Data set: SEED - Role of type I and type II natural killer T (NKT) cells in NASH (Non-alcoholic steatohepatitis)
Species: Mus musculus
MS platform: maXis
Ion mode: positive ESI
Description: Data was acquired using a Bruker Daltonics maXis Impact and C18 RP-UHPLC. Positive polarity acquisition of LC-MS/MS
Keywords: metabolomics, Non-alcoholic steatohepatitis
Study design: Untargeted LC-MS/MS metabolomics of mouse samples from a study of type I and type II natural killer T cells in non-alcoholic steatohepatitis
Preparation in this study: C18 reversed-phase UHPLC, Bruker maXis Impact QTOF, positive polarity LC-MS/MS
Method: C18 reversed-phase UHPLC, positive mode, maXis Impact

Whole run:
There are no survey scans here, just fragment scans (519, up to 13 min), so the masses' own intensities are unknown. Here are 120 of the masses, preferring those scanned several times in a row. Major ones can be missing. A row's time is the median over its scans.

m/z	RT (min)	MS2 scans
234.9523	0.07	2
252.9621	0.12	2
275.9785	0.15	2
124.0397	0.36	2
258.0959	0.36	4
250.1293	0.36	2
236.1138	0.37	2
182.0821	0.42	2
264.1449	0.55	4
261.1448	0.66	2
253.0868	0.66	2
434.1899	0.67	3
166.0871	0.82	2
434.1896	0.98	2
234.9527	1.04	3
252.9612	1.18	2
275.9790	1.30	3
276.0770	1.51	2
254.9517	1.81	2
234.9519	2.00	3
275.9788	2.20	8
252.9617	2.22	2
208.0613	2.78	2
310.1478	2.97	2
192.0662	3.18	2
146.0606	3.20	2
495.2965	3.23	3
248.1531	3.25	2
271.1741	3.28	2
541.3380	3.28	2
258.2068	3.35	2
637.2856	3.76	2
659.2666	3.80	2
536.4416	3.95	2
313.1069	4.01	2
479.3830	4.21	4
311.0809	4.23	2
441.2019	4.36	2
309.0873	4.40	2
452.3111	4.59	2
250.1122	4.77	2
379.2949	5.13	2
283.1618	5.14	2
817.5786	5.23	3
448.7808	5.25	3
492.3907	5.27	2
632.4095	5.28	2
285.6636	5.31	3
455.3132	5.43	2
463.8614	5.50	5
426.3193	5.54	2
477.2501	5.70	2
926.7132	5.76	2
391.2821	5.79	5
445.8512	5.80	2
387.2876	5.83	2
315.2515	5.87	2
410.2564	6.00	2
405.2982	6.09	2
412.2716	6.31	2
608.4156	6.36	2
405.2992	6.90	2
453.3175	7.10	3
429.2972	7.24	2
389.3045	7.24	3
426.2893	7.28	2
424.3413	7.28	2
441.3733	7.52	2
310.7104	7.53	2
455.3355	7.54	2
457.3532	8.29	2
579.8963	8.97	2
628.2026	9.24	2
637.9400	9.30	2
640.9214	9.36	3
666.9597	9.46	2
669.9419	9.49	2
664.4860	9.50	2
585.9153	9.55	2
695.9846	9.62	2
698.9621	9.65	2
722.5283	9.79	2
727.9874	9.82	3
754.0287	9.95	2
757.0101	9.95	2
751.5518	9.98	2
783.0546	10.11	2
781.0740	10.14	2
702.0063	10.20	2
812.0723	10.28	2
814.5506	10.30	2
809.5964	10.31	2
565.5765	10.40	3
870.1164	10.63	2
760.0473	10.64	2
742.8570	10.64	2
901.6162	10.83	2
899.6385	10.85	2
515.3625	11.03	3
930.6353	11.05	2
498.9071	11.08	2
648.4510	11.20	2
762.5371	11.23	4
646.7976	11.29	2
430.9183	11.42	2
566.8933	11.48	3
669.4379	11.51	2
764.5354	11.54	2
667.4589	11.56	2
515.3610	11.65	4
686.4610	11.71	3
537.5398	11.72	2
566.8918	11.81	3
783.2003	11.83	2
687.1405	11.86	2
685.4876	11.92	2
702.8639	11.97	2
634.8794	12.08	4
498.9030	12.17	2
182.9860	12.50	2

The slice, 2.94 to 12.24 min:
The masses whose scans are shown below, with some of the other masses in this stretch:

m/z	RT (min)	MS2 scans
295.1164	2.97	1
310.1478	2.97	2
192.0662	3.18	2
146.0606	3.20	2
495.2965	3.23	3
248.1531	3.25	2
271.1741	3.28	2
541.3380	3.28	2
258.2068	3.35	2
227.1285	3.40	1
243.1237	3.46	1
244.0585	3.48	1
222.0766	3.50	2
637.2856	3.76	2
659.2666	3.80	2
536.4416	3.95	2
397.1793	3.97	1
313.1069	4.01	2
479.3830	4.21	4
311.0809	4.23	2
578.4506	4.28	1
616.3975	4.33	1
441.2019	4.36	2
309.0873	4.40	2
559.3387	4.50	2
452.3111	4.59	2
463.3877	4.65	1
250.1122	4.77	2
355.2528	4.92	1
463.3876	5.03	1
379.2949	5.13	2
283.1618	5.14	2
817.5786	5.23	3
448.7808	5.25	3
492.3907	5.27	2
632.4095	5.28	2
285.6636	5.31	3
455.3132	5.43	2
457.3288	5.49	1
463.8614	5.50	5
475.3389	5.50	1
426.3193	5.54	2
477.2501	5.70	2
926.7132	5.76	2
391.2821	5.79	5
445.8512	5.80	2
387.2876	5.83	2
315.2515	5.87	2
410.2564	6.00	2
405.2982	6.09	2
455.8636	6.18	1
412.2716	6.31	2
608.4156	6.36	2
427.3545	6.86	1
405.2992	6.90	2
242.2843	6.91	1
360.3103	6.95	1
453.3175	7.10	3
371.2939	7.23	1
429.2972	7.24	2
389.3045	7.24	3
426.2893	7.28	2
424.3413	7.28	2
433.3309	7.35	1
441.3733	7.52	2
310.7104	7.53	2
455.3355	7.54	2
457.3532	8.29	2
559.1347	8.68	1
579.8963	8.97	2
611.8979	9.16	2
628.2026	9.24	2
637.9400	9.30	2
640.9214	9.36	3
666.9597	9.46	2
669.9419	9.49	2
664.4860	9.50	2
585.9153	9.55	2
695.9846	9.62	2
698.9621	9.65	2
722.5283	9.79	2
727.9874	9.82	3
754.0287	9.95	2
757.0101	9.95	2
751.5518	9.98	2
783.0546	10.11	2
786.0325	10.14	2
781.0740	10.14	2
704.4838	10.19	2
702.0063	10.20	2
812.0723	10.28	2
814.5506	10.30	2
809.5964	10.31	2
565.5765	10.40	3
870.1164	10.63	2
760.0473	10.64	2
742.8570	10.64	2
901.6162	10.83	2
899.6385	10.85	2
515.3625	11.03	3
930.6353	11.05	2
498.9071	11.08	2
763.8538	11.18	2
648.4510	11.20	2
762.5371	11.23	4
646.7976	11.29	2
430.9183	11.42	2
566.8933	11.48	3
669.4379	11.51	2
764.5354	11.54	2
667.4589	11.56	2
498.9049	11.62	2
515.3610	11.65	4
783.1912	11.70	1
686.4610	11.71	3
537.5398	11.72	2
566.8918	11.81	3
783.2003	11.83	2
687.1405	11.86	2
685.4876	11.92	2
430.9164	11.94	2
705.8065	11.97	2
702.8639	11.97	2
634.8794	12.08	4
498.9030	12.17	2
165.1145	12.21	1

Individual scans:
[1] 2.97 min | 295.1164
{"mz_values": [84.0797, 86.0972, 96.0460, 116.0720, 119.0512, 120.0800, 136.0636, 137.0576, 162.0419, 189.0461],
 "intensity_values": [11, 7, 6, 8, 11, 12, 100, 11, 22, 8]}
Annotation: C11H15N6O4+; most likely C11H14N6O4 as [M+H]+. No structure assigned. Estimated probability 0.94.
Peaks: 84.0797 = C5H10N+ | 86.0972 = C5H12N+ | 96.0460 = C5H6NO+ (loss of C6H9N5O3) | 116.0720 = C5H10NO2+ (loss of C6H5N5O2) | 120.0800 = C8H10N+ (loss of C3H5N5O4) | 162.0419 = C6H4N5O+ (loss of C5H11NO3)
Possible structures for C11H14N6O4 [M+H]+ (probability): COC(=O)C(NC(=O)Nc1ncnc2nc[nH]c12)C(C)O (in silico) 21% | something else 79%

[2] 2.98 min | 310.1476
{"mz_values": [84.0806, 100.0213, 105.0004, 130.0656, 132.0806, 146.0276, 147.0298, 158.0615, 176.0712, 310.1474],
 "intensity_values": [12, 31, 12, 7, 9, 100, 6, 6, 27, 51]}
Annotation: C16H24NO3S+; most likely C16H23NO3S as [M+H]+. No structure assigned. Estimated probability 0.74.
Peaks: 84.0806 = C5H10N+ | 100.0213 = C4H6NS+ | 105.0004 = C3H5O2S+ | 130.0656 = C9H8N+ (loss of C7H16O3S) | 132.0806 = C9H10N+ (loss of C7H14O3S) | 146.0276 = C5H8NO2S+ (loss of C11H16O) | 158.0615 = C10H8NO+ | 176.0712 = C10H10NO2+ (loss of C6H14OS) | 310.1474 = C16H24NO3S+ (precursor)
Possible structures for C16H23NO3S [M+H]+ (probability): CCC(C)(C)c1ccc(OCC2NC(C(=O)O)CS2)cc1 33% | Cc1ccc(C(C)(C)C)c(OCC2NC(C(=O)O)CS2)c1 6% | something else 61%

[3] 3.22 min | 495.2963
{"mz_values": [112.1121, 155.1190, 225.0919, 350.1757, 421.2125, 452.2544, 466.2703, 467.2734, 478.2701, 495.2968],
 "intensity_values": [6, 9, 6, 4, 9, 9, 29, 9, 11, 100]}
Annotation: C28H39N4O4+; most likely C28H38N4O4 as [M+H]+. No structure assigned. Estimated probability 0.77. Likely class: Macrolactams.
Peaks: 112.1121 = C7H14N+ | 155.1190 = C8H15N2O+ | 225.0919 = C15H13O2+ | 350.1757 = C22H24NO3+ (loss of C6H15N3O) | 421.2125 = C25H29N2O4+ (loss of C3H10N2) | 452.2544 = C26H34N3O4+ (loss of C2H5N) | 466.2703 = C27H36N3O4+ (loss of CH3N) | 478.2701 = C28H36N3O4+ (loss of NH3) | 495.2968 = C28H39N4O4+ (precursor)
Possible structures for C28H38N4O4 [M+H]+ (probability): O=C1CC2NCCCNCCCCN(CCCN1)C(=O)CCc1ccc(O)c(c1)Oc1ccc2cc1 (in silico) 17% | something else 83%

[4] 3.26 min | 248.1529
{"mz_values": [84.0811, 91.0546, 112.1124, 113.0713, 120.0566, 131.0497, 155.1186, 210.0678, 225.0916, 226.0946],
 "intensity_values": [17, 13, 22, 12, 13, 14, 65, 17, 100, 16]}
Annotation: By mass alone: 112.1124 C7H14N+, 84.0811 C5H10N+. Often a marker: 84.0811 (lysine or pipecolate immonium); isomers are possible. No formula scored well. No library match.

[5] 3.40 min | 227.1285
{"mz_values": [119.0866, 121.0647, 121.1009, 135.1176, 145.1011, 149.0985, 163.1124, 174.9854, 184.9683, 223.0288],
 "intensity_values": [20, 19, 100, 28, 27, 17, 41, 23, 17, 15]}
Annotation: C12H19O4+; most likely C12H18O4 as [M+H]+. No structure assigned. Estimated probability 0.90.
Peaks: 119.0866 = C9H11+ (loss of C3H8O4) | 121.0647 = C8H9O+ (loss of C4H10O3) | 121.1009 = C9H13+ (loss of C3H6O4) | 135.1176 = C10H15+ (loss of C2H4O4) | 145.1011 = C11H13+ | 163.1124 = C11H15O+ (loss of CH2O2 + H2O)
Possible structures for C12H18O4 [M+H]+ (probability): 12-hydroxyjasmonic acid, O=C(O)CC1CCC(=O)C1CC=CCCO 16% | 5-[4-(5-oxooxolan-2-yl)butyl]oxolan-2-one, O=C1CCC(CCCCC2CCC(=O)O2)O1 10% | 3-(2-oxo-1-oxaspiro[4.5]decan-4-yl)propanoic acid, O=C(O)CCC1CC(=O)OC12CCCCC2 3% | something else 71%

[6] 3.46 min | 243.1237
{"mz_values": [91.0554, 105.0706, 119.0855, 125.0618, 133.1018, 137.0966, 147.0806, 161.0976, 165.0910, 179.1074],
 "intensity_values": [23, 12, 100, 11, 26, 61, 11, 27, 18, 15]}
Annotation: C12H19O5+; most likely C12H18O5 as [M+H]+. No structure assigned. Estimated probability 0.97.
Peaks: 91.0554 = C7H7+ (loss of C5H12O5) | 105.0706 = C8H9+ (loss of C4H10O5) | 119.0855 = C9H11+ (loss of C3H8O5) | 133.1018 = C10H13+ (loss of C2H6O5) | 137.0966 = C9H13O+ (loss of C3H6O4) | 147.0806 = C10H11O+ | 161.0976 = C11H13O+ | 165.0910 = C10H13O2+ (loss of C2H6O3) | 179.1074 = C11H15O2+ (loss of CH2O2 + H2O)

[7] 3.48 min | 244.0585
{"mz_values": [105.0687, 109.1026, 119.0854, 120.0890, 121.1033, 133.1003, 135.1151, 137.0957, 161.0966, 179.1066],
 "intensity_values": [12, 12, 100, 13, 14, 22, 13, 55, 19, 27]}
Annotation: Ion formula C11H11NNaO4+; adduct and structure open. This ion alone may not settle the call. Much of the strong signal is not assigned to this ion.

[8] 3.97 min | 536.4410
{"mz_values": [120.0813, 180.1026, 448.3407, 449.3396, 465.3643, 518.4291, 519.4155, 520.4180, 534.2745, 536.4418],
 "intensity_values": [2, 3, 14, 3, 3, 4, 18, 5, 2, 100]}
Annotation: C31H58N3O4+; most likely C31H57N3O4 as [M+H]+. No structure assigned. Estimated probability 0.82.
Peaks: 120.0813 = C8H10N+ | 180.1026 = C10H14NO2+ | 448.3407 = C27H46NO4+ (loss of C4H12N2) | 449.3396 = C26H45N2O4+ (loss of C5H13N) | 465.3643 = C27H49N2O4+ (loss of C4H9N) | 518.4291 = C31H56N3O3+ (loss of H2O) | 519.4155 = C31H55N2O4+ (loss of NH3) | 536.4418 = C31H58N3O4+ (precursor)
Possible structures for C31H57N3O4 [M+H]+ (probability): CC(CCC(=O)NCCCNCCCCN)C1CCC2C3C(O)C(O)C4CC(O)CCC4(C)C3CCC12C (in silico) 13% | Spermidine-CA, CC(CCC(=O)NCCCNCCCCN)C1CCC2C3C(O)CC4CC(O)CCC4(C)C3CC(O)C12C (in silico) 3% | something else 84%

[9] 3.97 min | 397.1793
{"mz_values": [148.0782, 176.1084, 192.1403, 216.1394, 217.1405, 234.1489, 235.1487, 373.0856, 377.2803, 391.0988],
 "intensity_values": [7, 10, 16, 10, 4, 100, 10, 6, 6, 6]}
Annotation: Tentative composition C19H29N2O5S+. Estimated probability 0.81.
Peaks: 148.0782 = C6H14NOS+ | 234.1489 = C14H20NO2+ (loss of C5H9NO3S)

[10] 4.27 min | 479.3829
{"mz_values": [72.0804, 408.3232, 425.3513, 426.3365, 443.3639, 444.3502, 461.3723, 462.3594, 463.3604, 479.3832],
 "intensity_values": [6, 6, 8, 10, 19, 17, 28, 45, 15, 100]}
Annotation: Ion formula C28H51N2O4+; adduct and structure open. Estimated probability 1.00.
Peaks: 72.0804 = C4H10N+ | 425.3513 = C28H45N2O+ (loss of 3 H2O) | 426.3365 = C28H44NO2+ (loss of 2 H2O + NH3) | 443.3639 = C28H47N2O2+ (loss of 2 H2O) | 444.3502 = C28H46NO3+ (loss of H2O + NH3) | 461.3723 = C28H49N2O3+ (loss of H2O) | 462.3594 = C28H48NO4+ (loss of NH3) | 479.3832 = C28H51N2O4+ (precursor)

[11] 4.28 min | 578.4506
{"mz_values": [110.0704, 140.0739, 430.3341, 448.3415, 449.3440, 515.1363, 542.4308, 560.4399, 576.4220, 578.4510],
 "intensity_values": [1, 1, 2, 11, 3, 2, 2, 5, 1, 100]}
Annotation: [M+H]+ of C33H59N3O5; best candidate, uncertain: CC(=O)NCCCCNCCCNC(=O)CCC(C)C1CCC2C3C(O)C(O)C4CC(O)CCC4(C)C3CCC12C. Estimated probability 0.56.
Peaks: 110.0704 = C5H8N3+ | 430.3341 = C27H44NO3+ (loss of C6H16N2O2) | 448.3415 = C27H46NO4+ (loss of C6H14N2O) | 542.4308 = C33H56N3O3+ (loss of 2 H2O) | 560.4399 = C33H58N3O4+ (loss of H2O) | 578.4510 = C33H60N3O5+ (precursor)
Possible structures for C33H59N3O5 [M+H]+ (probability): CC(=O)NCCCCNCCCNC(=O)CCC(C)C1CCC2C3C(O)C(O)C4CC(O)CCC4(C)C3CCC12C 56% | N-acetyl-spermidine-CA, CC(=O)NCCCCNCCCNC(=O)CCC(C)C1CCC2C3C(O)CC4CC(O)CCC4(C)C3CC(O)C12C 5% | CC(=O)NCCCNCCCCNC(=O)CCC(C)C1CCC2C3C(O)CC4CC(O)CCC4(C)C3CC(O)C12C (in silico) 3% | something else 36%

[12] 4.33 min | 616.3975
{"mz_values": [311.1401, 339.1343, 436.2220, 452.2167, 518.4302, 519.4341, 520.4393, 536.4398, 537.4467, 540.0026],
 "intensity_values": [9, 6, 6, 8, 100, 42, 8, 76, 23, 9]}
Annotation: C31H58N3O7S+; most likely C31H57N3O7S as [M+H]+. No structure assigned. Estimated probability 0.78.
Peaks: 518.4302 = C31H56N3O3+ (loss of H2O4S) | 536.4398 = C31H58N3O4+ (loss of SO3)
Possible structures for C31H57N3O7S [M+H]+ (probability): CC(CCC(=O)NCCCCNCCCN)C1CCC2C3C(O)CC4CC(OS(=O)(=O)O)CCC4(C)C3CC(O)C12C (in silico) 11% | CC(CCC(=O)NCCCNCCCCN)C1CCC2C3C(O)CC4CC(OS(=O)(=O)O)CCC4(C)C3CC(O)C12C (in silico) 5% | CC(CCC(=O)NCCCCNCCCN)C1CCC2C3C(OS(=O)(=O)O)CC4CC(O)CCC4(C)C3CC(O)C12C (in silico) 5% | something else 79%

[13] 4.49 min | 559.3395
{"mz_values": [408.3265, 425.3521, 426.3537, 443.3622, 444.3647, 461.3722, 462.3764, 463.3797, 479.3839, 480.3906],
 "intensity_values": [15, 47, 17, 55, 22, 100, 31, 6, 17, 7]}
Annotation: C28H51N2O7S+; most likely C28H50N2O7S as [M+H]+. No structure assigned. Estimated probability 0.93. Likely class: Steroids and steroid derivatives.
Peaks: 408.3265 = C25H46NOS+ (loss of C3H5NO6) | 461.3722 = C28H49N2O3+ (loss of H2O4S) | 479.3839 = C28H51N2O4+ (loss of SO3)
Possible structures for C28H50N2O7S [M+H]+ (probability): CC(CCC(=O)NCCCCN)C1CCC2C3C(O)CC4CC(OS(=O)(=O)O)CCC4(C)C3CC(O)C12C (in silico) 17% | CC(CCC(=O)NCCCCN)C1CCC2C3C(O)CC4CC(O)CCC4(C)C3CC(OS(=O)(=O)O)C12C (in silico) 4% | CC(CCC(=O)NCCCCN)C1CCC2C3C(OS(=O)(=O)O)CC4CC(O)CCC4(C)C3CC(O)C12C (in silico) 3% | something else 76%

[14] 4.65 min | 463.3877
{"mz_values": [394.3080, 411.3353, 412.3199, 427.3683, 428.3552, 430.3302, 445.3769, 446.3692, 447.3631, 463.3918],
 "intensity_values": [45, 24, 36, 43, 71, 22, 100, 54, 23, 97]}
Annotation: C28H51N2O3+; most likely C28H50N2O3 as [M+H]+. No structure assigned. Estimated probability 0.92. Likely class: Steroids and steroid derivatives.
Peaks: 411.3353 = C27H43N2O+ | 427.3683 = C28H47N2O+ (loss of 2 H2O) | 428.3552 = C28H46NO2+ (loss of H2O + NH3) | 445.3769 = C28H49N2O2+ (loss of H2O) | 447.3631 = C27H47N2O3+ (loss of CH4) | 463.3918 = C28H51N2O3+ (precursor)
Possible structures for C28H50N2O3 [M+H]+ (probability): CC(CCC(=O)NCCCCN)C1CCC2C3CC(O)C4CC(O)CCC4(C)C3CCC12C (in silico) 15% | something else 85%

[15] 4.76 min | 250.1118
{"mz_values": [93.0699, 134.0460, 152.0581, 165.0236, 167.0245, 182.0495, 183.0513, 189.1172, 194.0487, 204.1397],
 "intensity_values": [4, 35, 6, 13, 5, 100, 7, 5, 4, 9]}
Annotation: C11H16N5S+; most likely C11H15N5S as [M+H]+. No structure assigned. Estimated probability 0.97. Likely class: Imidazopyrimidines.
Peaks: 134.0460 = C5H4N5+ (loss of C6H12S) | 165.0236 = C6H5N4S+ (loss of C5H11N) | 182.0495 = C6H8N5S+ (loss of C5H8)
Possible structures for C11H15N5S [M+H]+ (probability): N-(3-methylbut-2-enyl)-2-methylsulfanyl-7H-purin-6-amine, CSc1nc(NCC=C(C)C)c2[nH]cnc2n1 34% | something else 66%

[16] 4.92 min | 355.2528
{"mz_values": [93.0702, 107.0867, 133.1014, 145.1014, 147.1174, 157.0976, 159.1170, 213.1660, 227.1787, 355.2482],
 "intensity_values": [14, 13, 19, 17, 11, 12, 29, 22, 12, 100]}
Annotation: By mass alone: 147.1174 C11H15+, 107.0867 C8H11+. No formula scored well. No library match.

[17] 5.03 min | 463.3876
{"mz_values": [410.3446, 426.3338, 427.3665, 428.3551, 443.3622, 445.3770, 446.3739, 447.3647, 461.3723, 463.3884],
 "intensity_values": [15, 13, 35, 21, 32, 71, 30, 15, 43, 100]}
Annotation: Formula only (level 4): C28H50N2O3, [M+H]+.
Peaks: 410.3446 = C28H44NO+ (loss of 2 H2O + NH3) | 427.3665 = C28H47N2O+ (loss of 2 H2O) | 428.3551 = C28H46NO2+ (loss of H2O + NH3) | 445.3770 = C28H49N2O2+ (loss of H2O) | 463.3884 = C28H51N2O3+ (precursor)

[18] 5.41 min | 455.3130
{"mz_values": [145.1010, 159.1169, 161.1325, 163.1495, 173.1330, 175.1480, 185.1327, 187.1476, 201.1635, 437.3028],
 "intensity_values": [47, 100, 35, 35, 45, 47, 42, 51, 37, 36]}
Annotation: Ion formula C29H43O4+; adduct and structure open. Estimated probability 0.99.
Peaks: 145.1010 = C11H13+ | 159.1169 = C12H15+ | 161.1325 = C12H17+ | 163.1495 = C12H19+ | 173.1330 = C13H17+ | 175.1480 = C13H19+ | 185.1327 = C14H17+ | 187.1476 = C14H19+ | 201.1635 = C15H21+ | 437.3028 = C29H41O3+ (loss of H2O)

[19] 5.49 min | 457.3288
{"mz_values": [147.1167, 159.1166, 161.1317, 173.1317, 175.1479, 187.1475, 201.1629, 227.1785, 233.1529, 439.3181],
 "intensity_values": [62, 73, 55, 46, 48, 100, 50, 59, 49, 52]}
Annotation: C29H45O4+; most likely C29H44O4 as [M+H]+. No structure assigned. Estimated probability 0.86.
Peaks: 147.1167 = C11H15+ | 159.1166 = C12H15+ | 161.1317 = C12H17+ | 173.1317 = C13H17+ | 175.1479 = C13H19+ | 187.1475 = C14H19+ | 201.1629 = C15H21+ | 227.1785 = C17H23+ | 233.1529 = C15H21O2+ | 439.3181 = C29H43O3+ (loss of H2O)
Possible structures for C29H44O4 [M+H]+ (probability): 30-Norhederagenin, C=C1CCC2(C(=O)O)CCC3(C)C(=CCC4C5(C)CCC(O)C(C)(CO)C5CCC43C)C2C1 17% | something else 83%

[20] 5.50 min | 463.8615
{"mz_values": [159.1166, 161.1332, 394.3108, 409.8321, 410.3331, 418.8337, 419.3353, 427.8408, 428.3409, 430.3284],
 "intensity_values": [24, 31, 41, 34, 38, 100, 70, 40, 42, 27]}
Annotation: Losses from the precursor: 2 H2O to 427.8408, 3 H2O to 409.8321. No formula scored well. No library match.

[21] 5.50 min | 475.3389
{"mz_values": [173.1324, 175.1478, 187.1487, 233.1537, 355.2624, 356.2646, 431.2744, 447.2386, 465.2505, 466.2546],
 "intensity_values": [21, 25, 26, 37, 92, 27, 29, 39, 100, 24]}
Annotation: Tentative composition C29H47O5+. This ion alone may not settle the call. Estimated probability 0.51.
Peaks: 173.1324 = C13H17+ | 175.1478 = C13H19+ | 187.1487 = C14H19+ | 233.1537 = C15H21O2+ | 355.2624 = C24H35O2+ (loss of C5H12O3) | 431.2744 = C26H39O5+ (loss of C3H8)

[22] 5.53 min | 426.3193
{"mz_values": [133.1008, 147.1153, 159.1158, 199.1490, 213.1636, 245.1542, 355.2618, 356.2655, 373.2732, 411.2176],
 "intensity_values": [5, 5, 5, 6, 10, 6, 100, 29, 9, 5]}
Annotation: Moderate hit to cholic acid, CC(CCC(=O)O)C1CCC2C3C(O)CC4CC(O)CCC4(C)C3CC(O)C12C; C24H40O5 as [M+NH4]+. The formula is firmer than the structure.
Peaks: 133.1008 = C10H13+ | 147.1153 = C11H15+ | 159.1158 = C12H15+ | 199.1490 = C15H19+ | 213.1636 = C16H21+ | 355.2618 = C24H35O2+ | 373.2732 = C24H37O3+ (loss of 2 H2O + NH3)

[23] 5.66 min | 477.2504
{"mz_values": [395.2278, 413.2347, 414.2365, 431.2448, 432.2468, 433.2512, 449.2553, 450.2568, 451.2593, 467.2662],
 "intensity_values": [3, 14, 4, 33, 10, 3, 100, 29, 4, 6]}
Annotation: Losses from the precursor: CO to 449.2553, CH2O2 to 431.2448, CH2O2 + H2O to 413.2347. Tentative formulas, best first: C32H33N2O2+, score 0.15. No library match.

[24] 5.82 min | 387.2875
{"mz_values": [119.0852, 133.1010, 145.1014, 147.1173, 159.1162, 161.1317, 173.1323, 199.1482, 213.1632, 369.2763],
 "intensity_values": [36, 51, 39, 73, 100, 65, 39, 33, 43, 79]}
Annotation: [M+H-2H2O]+ of C25H42O5; probably COC(=O)CCC(C)C1CCC2C3C(O)C(O)C4CC(O)CCC4(C)C3CCC12C or a near isomer. Estimated probability 0.84.
Peaks: 119.0852 = C9H11+ | 133.1010 = C10H13+ | 145.1014 = C11H13+ | 147.1173 = C11H15+ | 159.1162 = C12H15+ | 161.1317 = C12H17+ | 173.1323 = C13H17+ | 199.1482 = C15H19+ (loss of C10H20O3) | 213.1632 = C16H21+ (loss of C9H18O3) | 369.2763 = C25H37O2+ (loss of H2O)
Possible structures (probability): COC(=O)CCC(C)C1CCC2C3C(O)C(O)C4CC(O)CCC4(C)C3CCC12C as [M+H-2H2O]+ 23% | COC(=O)CCC(C)C1CCC2C3C(O)CC4(O)CC(O)CCC4(C)C3CCC12C as [M+H-2H2O]+ 8% | COC(=O)CCC(C)C1CCC2C3CC(=O)C4CC(O)CCC4(C)C3CCC12C as [M+H-H2O]+ 4% | something else 65%

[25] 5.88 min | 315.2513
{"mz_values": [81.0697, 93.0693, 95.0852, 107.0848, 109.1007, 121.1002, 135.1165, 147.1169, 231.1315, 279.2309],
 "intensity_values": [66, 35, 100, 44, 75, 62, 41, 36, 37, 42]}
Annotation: Tentative composition C18H35O4+. This ion alone may not settle the call. Estimated probability 0.65.
Peaks: 81.0697 = C6H9+ | 93.0693 = C7H9+ | 95.0852 = C7H11+ | 107.0848 = C8H11+ | 109.1007 = C8H13+ | 121.1002 = C9H13+ | 135.1165 = C10H15+ | 147.1169 = C11H15+ | 279.2309 = C18H31O2+ (loss of 2 H2O)

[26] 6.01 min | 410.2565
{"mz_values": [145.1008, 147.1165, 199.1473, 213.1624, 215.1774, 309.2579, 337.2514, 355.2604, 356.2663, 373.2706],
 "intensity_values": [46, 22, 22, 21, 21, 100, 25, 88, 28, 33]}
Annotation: Tentative composition C22H36NO6+. This spectrum alone may not be enough to confirm it. Much of the strong signal is not assigned to this ion.

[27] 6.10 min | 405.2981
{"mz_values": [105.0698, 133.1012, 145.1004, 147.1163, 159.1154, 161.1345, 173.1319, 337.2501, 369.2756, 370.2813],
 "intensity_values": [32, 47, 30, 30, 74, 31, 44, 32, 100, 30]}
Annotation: Ion formula C25H41O4+; adduct and structure open. Estimated probability 1.00.
Peaks: 105.0698 = C8H9+ | 133.1012 = C10H13+ | 145.1004 = C11H13+ | 147.1163 = C11H15+ | 159.1154 = C12H15+ | 161.1345 = C12H17+ | 173.1319 = C13H17+ | 337.2501 = C24H33O+ | 369.2756 = C25H37O2+ (loss of 2 H2O)

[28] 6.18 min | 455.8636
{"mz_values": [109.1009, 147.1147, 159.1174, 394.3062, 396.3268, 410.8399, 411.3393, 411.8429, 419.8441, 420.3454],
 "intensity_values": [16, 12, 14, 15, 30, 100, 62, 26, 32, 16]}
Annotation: Losses from the precursor: 2 H2O to 419.8441, CH3NO to 410.8399. No formula scored well. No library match.

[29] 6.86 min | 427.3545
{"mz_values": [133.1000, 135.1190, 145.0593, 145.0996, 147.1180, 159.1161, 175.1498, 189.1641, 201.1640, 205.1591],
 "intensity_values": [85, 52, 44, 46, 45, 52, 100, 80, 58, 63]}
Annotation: Ion formula C29H47O2+; adduct and structure open. Estimated probability 0.98.
Peaks: 133.1000 = C10H13+ | 145.0996 = C11H13+ | 147.1180 = C11H15+ | 159.1161 = C12H15+ | 175.1498 = C13H19+ | 189.1641 = C14H21+ | 201.1640 = C15H21+ | 205.1591 = C14H21O+
Possible structures for C29H46O2 [M+H]+ (probability): CC1C(=O)CCC2(C)C1CCC1(C)C2CCC2C3C4OCC3(CCC4(C)C)CCC21C 6% | CC1(C)CCC23CCC4(C)C(CCC5C6(C)CCC(=O)C(C)(C)C6CCC54C)C2C1O3 4% | CC1(C)CCC2(O)CCC3(C)C(=CCC4C5(C)CCC(=O)C(C)(C)C5CCC43C)C2C1 3% | something else 87%

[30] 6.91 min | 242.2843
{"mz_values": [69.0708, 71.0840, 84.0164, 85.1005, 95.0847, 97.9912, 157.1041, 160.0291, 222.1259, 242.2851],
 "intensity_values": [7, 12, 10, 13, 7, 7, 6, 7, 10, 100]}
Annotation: Ion formula C16H36N+; adduct and structure open.

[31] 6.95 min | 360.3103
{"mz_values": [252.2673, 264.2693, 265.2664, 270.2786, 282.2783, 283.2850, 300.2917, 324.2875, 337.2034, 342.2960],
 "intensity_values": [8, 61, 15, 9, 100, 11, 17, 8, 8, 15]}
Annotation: Tentatively the lipid Cer 20:0;O3 (C20H41NO4, [M+H]+). Estimated probability 0.69.
Peaks: 252.2673 = C17H34N+ (loss of C3H8O4) | 264.2693 = C18H34N+ | 270.2786 = C17H36NO+ (loss of C3H6O3) | 282.2783 = C18H36NO+ (loss of C2H6O3) | 300.2917 = C18H38NO2+ (loss of C2H4O2) | 324.2875 = C20H38NO2+ (loss of 2 H2O)

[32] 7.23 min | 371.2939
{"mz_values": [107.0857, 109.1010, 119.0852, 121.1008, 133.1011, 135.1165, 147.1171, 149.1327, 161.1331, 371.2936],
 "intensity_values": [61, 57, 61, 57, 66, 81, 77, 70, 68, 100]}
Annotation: Ion formula C25H39O2+; adduct and structure open. Estimated probability 1.00.
Peaks: 107.0857 = C8H11+ | 109.1010 = C8H13+ | 119.0852 = C9H11+ | 121.1008 = C9H13+ | 133.1011 = C10H13+ | 135.1165 = C10H15+ | 147.1171 = C11H15+ | 149.1327 = C11H17+ | 161.1331 = C12H17+ | 371.2936 = C25H39O2+ (precursor)

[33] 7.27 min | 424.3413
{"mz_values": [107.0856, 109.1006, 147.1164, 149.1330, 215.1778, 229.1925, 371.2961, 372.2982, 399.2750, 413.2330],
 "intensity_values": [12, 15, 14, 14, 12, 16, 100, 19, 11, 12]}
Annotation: [M+NH4]+ of C25H42O4; probably Methyl Deoxycholate, COC(=O)CCC(C)C1CCC2C3CCC4CC(O)CCC4(C)C3CC(O)C12C or a near isomer. Estimated probability 0.85.
Peaks: 107.0856 = C8H11+ | 109.1006 = C8H13+ | 147.1164 = C11H15+ | 149.1330 = C11H17+ | 215.1778 = C16H23+ | 371.2961 = C25H39O2+ (loss of 2 H2O + NH3)
Possible structures for C25H42O4 [M+NH4]+ (probability): Methyl Deoxycholate, COC(=O)CCC(C)C1CCC2C3CCC4CC(O)CCC4(C)C3CC(O)C12C 37% | COC(=O)CCC(C)C1CCC2C3C(O)CC4CC(O)CCC4(C)C3CCC12C 8% | COC(=O)CCC(C)C1CCC2C3CC(O)C4CC(O)CCC4(C)C3CCC12C 4% | COC(=O)CCC(C)C1CCC2C3CCC4CC(O)CCC4(C)C3C(O)CC12C 3% | something else 48%

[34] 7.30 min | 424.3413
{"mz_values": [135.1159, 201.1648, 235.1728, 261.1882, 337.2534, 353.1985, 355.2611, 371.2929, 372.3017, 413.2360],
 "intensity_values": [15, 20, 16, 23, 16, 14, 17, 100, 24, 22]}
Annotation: C25H46NO4+; most likely C25H42O4 as [M+NH4]+. No structure assigned. Estimated probability 0.77. Likely class: Steroids and steroid derivatives.
Peaks: 135.1159 = C10H15+ | 201.1648 = C15H21+ | 371.2929 = C25H39O2+ (loss of 2 H2O + NH3)
Possible structures for C25H42O4 [M+NH4]+ (probability): COC(=O)CCC(C)C1CCC2C3C(O)CC4CC(O)CCC4(C)C3CCC12C 8% | Methyl Deoxycholate, COC(=O)CCC(C)C1CCC2C3CCC4CC(O)CCC4(C)C3CC(O)C12C 8% | Homochenodeoxycholic acid, CC(CCCC(=O)O)C1CCC2C3C(O)CC4CC(O)CCC4(C)C3CCC12C 5% | CC(CC(C)C1CCC2C3C(O)CC4CC(O)CCC4(C)C3CCC12C)C(=O)O 5% | CC1CCC2(C)C(C1)CC(O)C1C2CC(O)C2(C)C(C(C)CCC(=O)O)CCC12 3% | something else 71%

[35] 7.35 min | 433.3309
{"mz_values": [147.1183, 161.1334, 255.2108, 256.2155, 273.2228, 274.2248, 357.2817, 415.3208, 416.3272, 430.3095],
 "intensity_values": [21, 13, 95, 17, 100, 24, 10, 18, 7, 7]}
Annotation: Ion formula C27H45O4+; adduct and structure open. Estimated probability 1.00.
Peaks: 147.1183 = C11H15+ | 161.1334 = C12H17+ | 255.2108 = C19H27+ (loss of C8H18O4) | 273.2228 = C19H29O+ (loss of C8H16O3) | 357.2817 = C24H37O2+ (loss of C3H8O2) | 415.3208 = C27H43O3+ (loss of H2O)

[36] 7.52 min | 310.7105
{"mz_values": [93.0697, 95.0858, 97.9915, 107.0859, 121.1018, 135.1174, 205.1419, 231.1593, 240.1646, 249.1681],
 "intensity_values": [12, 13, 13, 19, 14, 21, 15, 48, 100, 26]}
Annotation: No formula scored well. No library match.

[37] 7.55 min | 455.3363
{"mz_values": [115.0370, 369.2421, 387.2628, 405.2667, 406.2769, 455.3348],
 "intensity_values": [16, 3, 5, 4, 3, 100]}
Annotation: C24H48NaO6+; most likely C24H48O6 as [M+Na]+. No structure assigned. A better scan would help confirm this. Estimated probability 0.89.
Peaks: 115.0370 = C3H8NaO3+ | 455.3348 = C24H48NaO6+ (precursor)

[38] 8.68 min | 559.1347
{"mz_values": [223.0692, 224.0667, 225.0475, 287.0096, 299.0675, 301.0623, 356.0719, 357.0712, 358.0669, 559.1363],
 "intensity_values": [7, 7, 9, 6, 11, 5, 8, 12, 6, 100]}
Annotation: Likely siloxane background ion. A better scan would help confirm this. Estimated probability 0.93.

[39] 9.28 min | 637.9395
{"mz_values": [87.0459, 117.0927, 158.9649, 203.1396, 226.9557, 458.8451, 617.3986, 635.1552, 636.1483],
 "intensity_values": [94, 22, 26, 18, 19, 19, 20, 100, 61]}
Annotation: By mass alone: 117.0927 C6H13O2+, 87.0459 C4H7O2+. No formula scored well. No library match.

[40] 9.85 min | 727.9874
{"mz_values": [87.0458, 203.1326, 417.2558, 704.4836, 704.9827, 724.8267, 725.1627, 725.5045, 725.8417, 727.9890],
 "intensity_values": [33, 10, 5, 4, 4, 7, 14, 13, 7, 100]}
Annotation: By mass alone: 87.0458 C4H7O2+. No formula scored well. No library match.

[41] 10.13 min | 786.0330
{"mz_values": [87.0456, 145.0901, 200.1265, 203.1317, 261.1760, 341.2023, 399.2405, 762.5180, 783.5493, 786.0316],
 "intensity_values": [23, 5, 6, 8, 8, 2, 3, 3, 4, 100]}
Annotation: By mass alone: 87.0456 C4H7O2+. No formula scored well. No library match.

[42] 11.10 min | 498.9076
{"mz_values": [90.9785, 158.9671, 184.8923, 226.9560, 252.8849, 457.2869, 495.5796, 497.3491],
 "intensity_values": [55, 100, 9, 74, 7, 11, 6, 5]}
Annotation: Reads as salt cluster ion (C7H3O10F6Na6+). Estimated probability 0.96.

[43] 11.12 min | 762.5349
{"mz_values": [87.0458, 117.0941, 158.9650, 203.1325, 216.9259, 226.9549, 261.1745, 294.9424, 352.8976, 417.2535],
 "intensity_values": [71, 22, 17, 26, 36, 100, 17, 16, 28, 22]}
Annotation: By mass alone: 87.0458 C4H7O2+. No formula scored well. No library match.

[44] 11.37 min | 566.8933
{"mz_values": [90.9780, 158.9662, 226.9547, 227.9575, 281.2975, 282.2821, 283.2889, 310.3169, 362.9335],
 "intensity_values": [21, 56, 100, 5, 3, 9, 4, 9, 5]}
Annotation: Likely salt cluster ion. Estimated probability 0.80.

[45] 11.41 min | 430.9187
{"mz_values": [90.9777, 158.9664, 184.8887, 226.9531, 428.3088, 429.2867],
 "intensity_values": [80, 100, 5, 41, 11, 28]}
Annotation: Reads as salt cluster ion (C6H6O12Na7+). Estimated probability 0.84.

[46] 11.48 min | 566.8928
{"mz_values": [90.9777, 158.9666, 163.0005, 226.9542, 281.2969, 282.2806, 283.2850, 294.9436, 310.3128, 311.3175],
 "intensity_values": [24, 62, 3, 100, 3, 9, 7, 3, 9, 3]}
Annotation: Likely salt cluster ion. Estimated probability 0.80.

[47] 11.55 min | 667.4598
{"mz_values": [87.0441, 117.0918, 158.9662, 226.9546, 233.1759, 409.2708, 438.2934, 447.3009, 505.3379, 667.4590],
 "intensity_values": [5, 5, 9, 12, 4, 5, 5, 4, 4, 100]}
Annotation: By mass alone: 87.0441 C4H7O2+. No formula scored well. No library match.

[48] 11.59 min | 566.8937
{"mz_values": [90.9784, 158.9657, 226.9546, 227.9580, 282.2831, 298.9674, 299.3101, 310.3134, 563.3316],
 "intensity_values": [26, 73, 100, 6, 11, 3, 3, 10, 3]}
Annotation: Likely inorganic or metal-containing ion. Estimated probability 0.80.

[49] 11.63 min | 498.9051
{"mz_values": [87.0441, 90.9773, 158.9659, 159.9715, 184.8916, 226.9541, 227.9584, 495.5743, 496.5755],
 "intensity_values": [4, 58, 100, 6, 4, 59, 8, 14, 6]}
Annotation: Likely salt cluster ion. Estimated probability 0.96.

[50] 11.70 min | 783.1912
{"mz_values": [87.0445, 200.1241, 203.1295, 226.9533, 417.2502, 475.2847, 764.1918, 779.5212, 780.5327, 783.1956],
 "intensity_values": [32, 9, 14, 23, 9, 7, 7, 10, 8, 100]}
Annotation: By mass alone: 87.0445 C4H7O2+. No formula scored well. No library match.

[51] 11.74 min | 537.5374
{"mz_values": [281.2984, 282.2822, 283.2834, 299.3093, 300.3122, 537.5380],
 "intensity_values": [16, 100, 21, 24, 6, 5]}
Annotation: [M+H]+ of C34H68N2O2; a weak lead is N-[2-(hexadecanoylamino)ethyl]hexadecanamide, CCCCCCCCCCCCCCCC(=O)NCCNC(=O)CCCCCCCCCCCCCCC or something close to it. Estimated probability 0.68.
Peaks: 281.2984 = C18H37N2+ | 282.2822 = C18H36NO+ | 299.3093 = C18H39N2O+ | 537.5380 = C34H69N2O2+ (precursor)

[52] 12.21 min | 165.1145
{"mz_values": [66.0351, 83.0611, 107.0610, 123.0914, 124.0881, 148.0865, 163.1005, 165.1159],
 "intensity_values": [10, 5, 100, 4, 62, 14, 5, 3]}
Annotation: Ion formula C8H13N4+; adduct and structure open. Estimated probability 1.00.
Peaks: 66.0351 = C4H4N+ (loss of C4H9N3) | 83.0611 = C4H7N2+ (loss of C4H6N2) | 107.0610 = C6H7N2+ (loss of C2H6N2) | 123.0914 = C7H11N2+ (loss of CH2N2) | 124.0881 = C6H10N3+ (loss of C2H3N) | 148.0865 = C8H10N3+ (loss of NH3)

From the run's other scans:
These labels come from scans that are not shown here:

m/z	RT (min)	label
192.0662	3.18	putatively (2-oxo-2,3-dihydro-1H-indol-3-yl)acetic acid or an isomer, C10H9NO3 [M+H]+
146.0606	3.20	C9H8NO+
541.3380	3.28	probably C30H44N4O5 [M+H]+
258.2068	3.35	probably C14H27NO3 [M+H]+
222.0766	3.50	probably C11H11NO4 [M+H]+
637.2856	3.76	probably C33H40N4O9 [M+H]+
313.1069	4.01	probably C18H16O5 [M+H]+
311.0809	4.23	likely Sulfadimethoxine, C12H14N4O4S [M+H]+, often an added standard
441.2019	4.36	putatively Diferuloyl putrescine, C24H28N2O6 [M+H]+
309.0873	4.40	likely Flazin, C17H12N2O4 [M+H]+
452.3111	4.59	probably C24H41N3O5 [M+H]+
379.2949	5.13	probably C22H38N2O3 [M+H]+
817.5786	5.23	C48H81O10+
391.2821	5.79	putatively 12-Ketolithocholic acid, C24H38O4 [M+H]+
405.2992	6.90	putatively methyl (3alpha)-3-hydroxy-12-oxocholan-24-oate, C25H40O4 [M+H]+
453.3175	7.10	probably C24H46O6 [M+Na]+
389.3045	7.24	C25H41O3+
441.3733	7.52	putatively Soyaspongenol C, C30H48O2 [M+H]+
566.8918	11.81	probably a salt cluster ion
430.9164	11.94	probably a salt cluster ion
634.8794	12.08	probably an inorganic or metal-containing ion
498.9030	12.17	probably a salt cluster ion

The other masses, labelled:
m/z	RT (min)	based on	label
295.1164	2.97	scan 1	probably C11H14N6O4 [M+H]+
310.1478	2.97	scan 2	probably C16H23NO3S [M+H]+
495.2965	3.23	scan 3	probably C28H38N4O4 [M+H]+
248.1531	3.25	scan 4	unlabelled
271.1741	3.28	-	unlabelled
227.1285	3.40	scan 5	probably C12H18O4 [M+H]+
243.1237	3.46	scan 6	probably C12H18O5 [M+H]+
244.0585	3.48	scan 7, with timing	probably [M+Na]+ of the molecule that gives 222.0766 (C11H11NO4)
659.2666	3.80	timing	probably [M+Na]+ of the molecule that gives 637.2856 (C33H40N4O9)
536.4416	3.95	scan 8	probably C31H57N3O4 [M+H]+
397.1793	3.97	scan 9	tentatively C19H29N2O5S+
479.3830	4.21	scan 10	C28H51N2O4+
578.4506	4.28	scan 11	tentatively CC(=O)NCCCCNCCCNC(=O)CCC(C)C1CCC2C3C(O)C(O)C4CC(O)CCC4(C)C3CCC12C, C33H59N3O5 [M+H]+
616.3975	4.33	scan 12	probably C31H57N3O7S [M+H]+
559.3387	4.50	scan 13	probably C28H50N2O7S [M+H]+
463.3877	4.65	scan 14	probably C28H50N2O3 [M+H]+
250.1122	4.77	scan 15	probably C11H15N5S [M+H]+
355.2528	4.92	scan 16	unlabelled
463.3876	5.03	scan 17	probably C28H50N2O3 [M+H]+
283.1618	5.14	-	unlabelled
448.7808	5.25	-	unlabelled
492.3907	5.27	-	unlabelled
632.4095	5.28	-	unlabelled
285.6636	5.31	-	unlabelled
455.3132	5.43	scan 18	C29H43O4+
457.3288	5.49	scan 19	probably C29H44O4 [M+H]+
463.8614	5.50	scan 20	unlabelled
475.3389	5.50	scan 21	tentatively C29H47O5+
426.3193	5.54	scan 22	tentatively cholic acid or an isomer, C24H40O5 [M+NH4]+
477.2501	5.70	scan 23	unlabelled
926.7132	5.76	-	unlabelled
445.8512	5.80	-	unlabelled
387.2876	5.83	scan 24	likely COC(=O)CCC(C)C1CCC2C3C(O)C(O)C4CC(O)CCC4(C)C3CCC12C or an isomer, C25H42O5 [M+H-2H2O]+
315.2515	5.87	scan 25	tentatively C18H35O4+
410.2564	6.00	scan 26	tentatively C22H36NO6+ (the spectrum may be mixed)
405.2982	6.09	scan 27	C25H41O4+
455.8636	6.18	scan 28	unlabelled
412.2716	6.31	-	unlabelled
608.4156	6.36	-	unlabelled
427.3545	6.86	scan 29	C29H47O2+
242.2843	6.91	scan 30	probably C16H36N+
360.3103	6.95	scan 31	tentatively Cer 20:0;O3, C20H41NO4 [M+H]+
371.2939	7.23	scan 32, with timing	probably [M+H-2H2O]+ of the molecule that gives 424.3413 (likely Methyl Deoxycholate or an isomer)
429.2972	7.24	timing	probably [M+Na]+ of the molecule that gives 424.3413 (likely Methyl Deoxycholate or an isomer)
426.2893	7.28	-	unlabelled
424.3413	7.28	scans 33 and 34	likely Methyl Deoxycholate or an isomer, C25H42O4 [M+NH4]+
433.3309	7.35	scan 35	C27H45O4+
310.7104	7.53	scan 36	unlabelled
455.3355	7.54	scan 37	probably C24H48O6 [M+Na]+
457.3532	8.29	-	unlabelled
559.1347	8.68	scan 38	probably a siloxane background ion
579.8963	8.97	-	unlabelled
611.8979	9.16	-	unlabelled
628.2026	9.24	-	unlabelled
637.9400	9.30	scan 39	unlabelled
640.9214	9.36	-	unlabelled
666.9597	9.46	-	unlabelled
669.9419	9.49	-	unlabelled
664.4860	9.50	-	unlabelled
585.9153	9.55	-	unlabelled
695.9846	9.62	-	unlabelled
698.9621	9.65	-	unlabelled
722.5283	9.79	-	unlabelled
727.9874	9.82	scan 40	unlabelled
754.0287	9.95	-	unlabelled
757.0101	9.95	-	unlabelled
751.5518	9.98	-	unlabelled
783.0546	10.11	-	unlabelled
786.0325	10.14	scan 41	unlabelled
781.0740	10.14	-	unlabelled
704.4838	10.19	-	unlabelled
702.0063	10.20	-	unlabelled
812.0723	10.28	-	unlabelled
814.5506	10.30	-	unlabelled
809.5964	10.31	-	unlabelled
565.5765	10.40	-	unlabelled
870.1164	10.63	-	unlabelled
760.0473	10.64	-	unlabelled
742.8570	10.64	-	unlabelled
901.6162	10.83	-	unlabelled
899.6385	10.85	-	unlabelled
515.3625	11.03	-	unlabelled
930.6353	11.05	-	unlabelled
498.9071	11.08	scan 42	probably a salt cluster ion
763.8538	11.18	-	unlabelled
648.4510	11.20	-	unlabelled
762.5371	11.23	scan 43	unlabelled
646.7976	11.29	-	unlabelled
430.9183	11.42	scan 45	probably a salt cluster ion
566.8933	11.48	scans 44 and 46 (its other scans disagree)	probably a salt cluster ion
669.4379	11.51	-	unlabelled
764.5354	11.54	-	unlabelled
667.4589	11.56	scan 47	unlabelled
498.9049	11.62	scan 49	probably a salt cluster ion
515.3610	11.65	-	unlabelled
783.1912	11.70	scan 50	unlabelled
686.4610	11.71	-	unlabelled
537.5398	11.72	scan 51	tentatively N-[2-(hexadecanoylamino)ethyl]hexadecanamide or an isomer, C34H68N2O2 [M+H]+, usually a lab contaminant
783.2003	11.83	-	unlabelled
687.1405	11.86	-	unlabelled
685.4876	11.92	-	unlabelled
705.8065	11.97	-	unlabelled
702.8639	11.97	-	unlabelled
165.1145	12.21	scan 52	C8H13N4+

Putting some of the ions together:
- At 3.50 min, 2 masses probably come from one molecule, C11H11NO4: 222.0766 [M+H]+ and 244.0585 [M+Na]+.
- At 3.76 min, 2 masses probably come from one molecule, C33H40N4O9: 637.2856 [M+H]+ and 659.2666 [M+Na]+.
- At 7.28 min, 3 masses probably come from one molecule, likely Methyl Deoxycholate or an isomer (C25H42O4): 424.3413 [M+NH4]+, 429.2972 [M+Na]+ and 371.2939 [M+H-2H2O]+.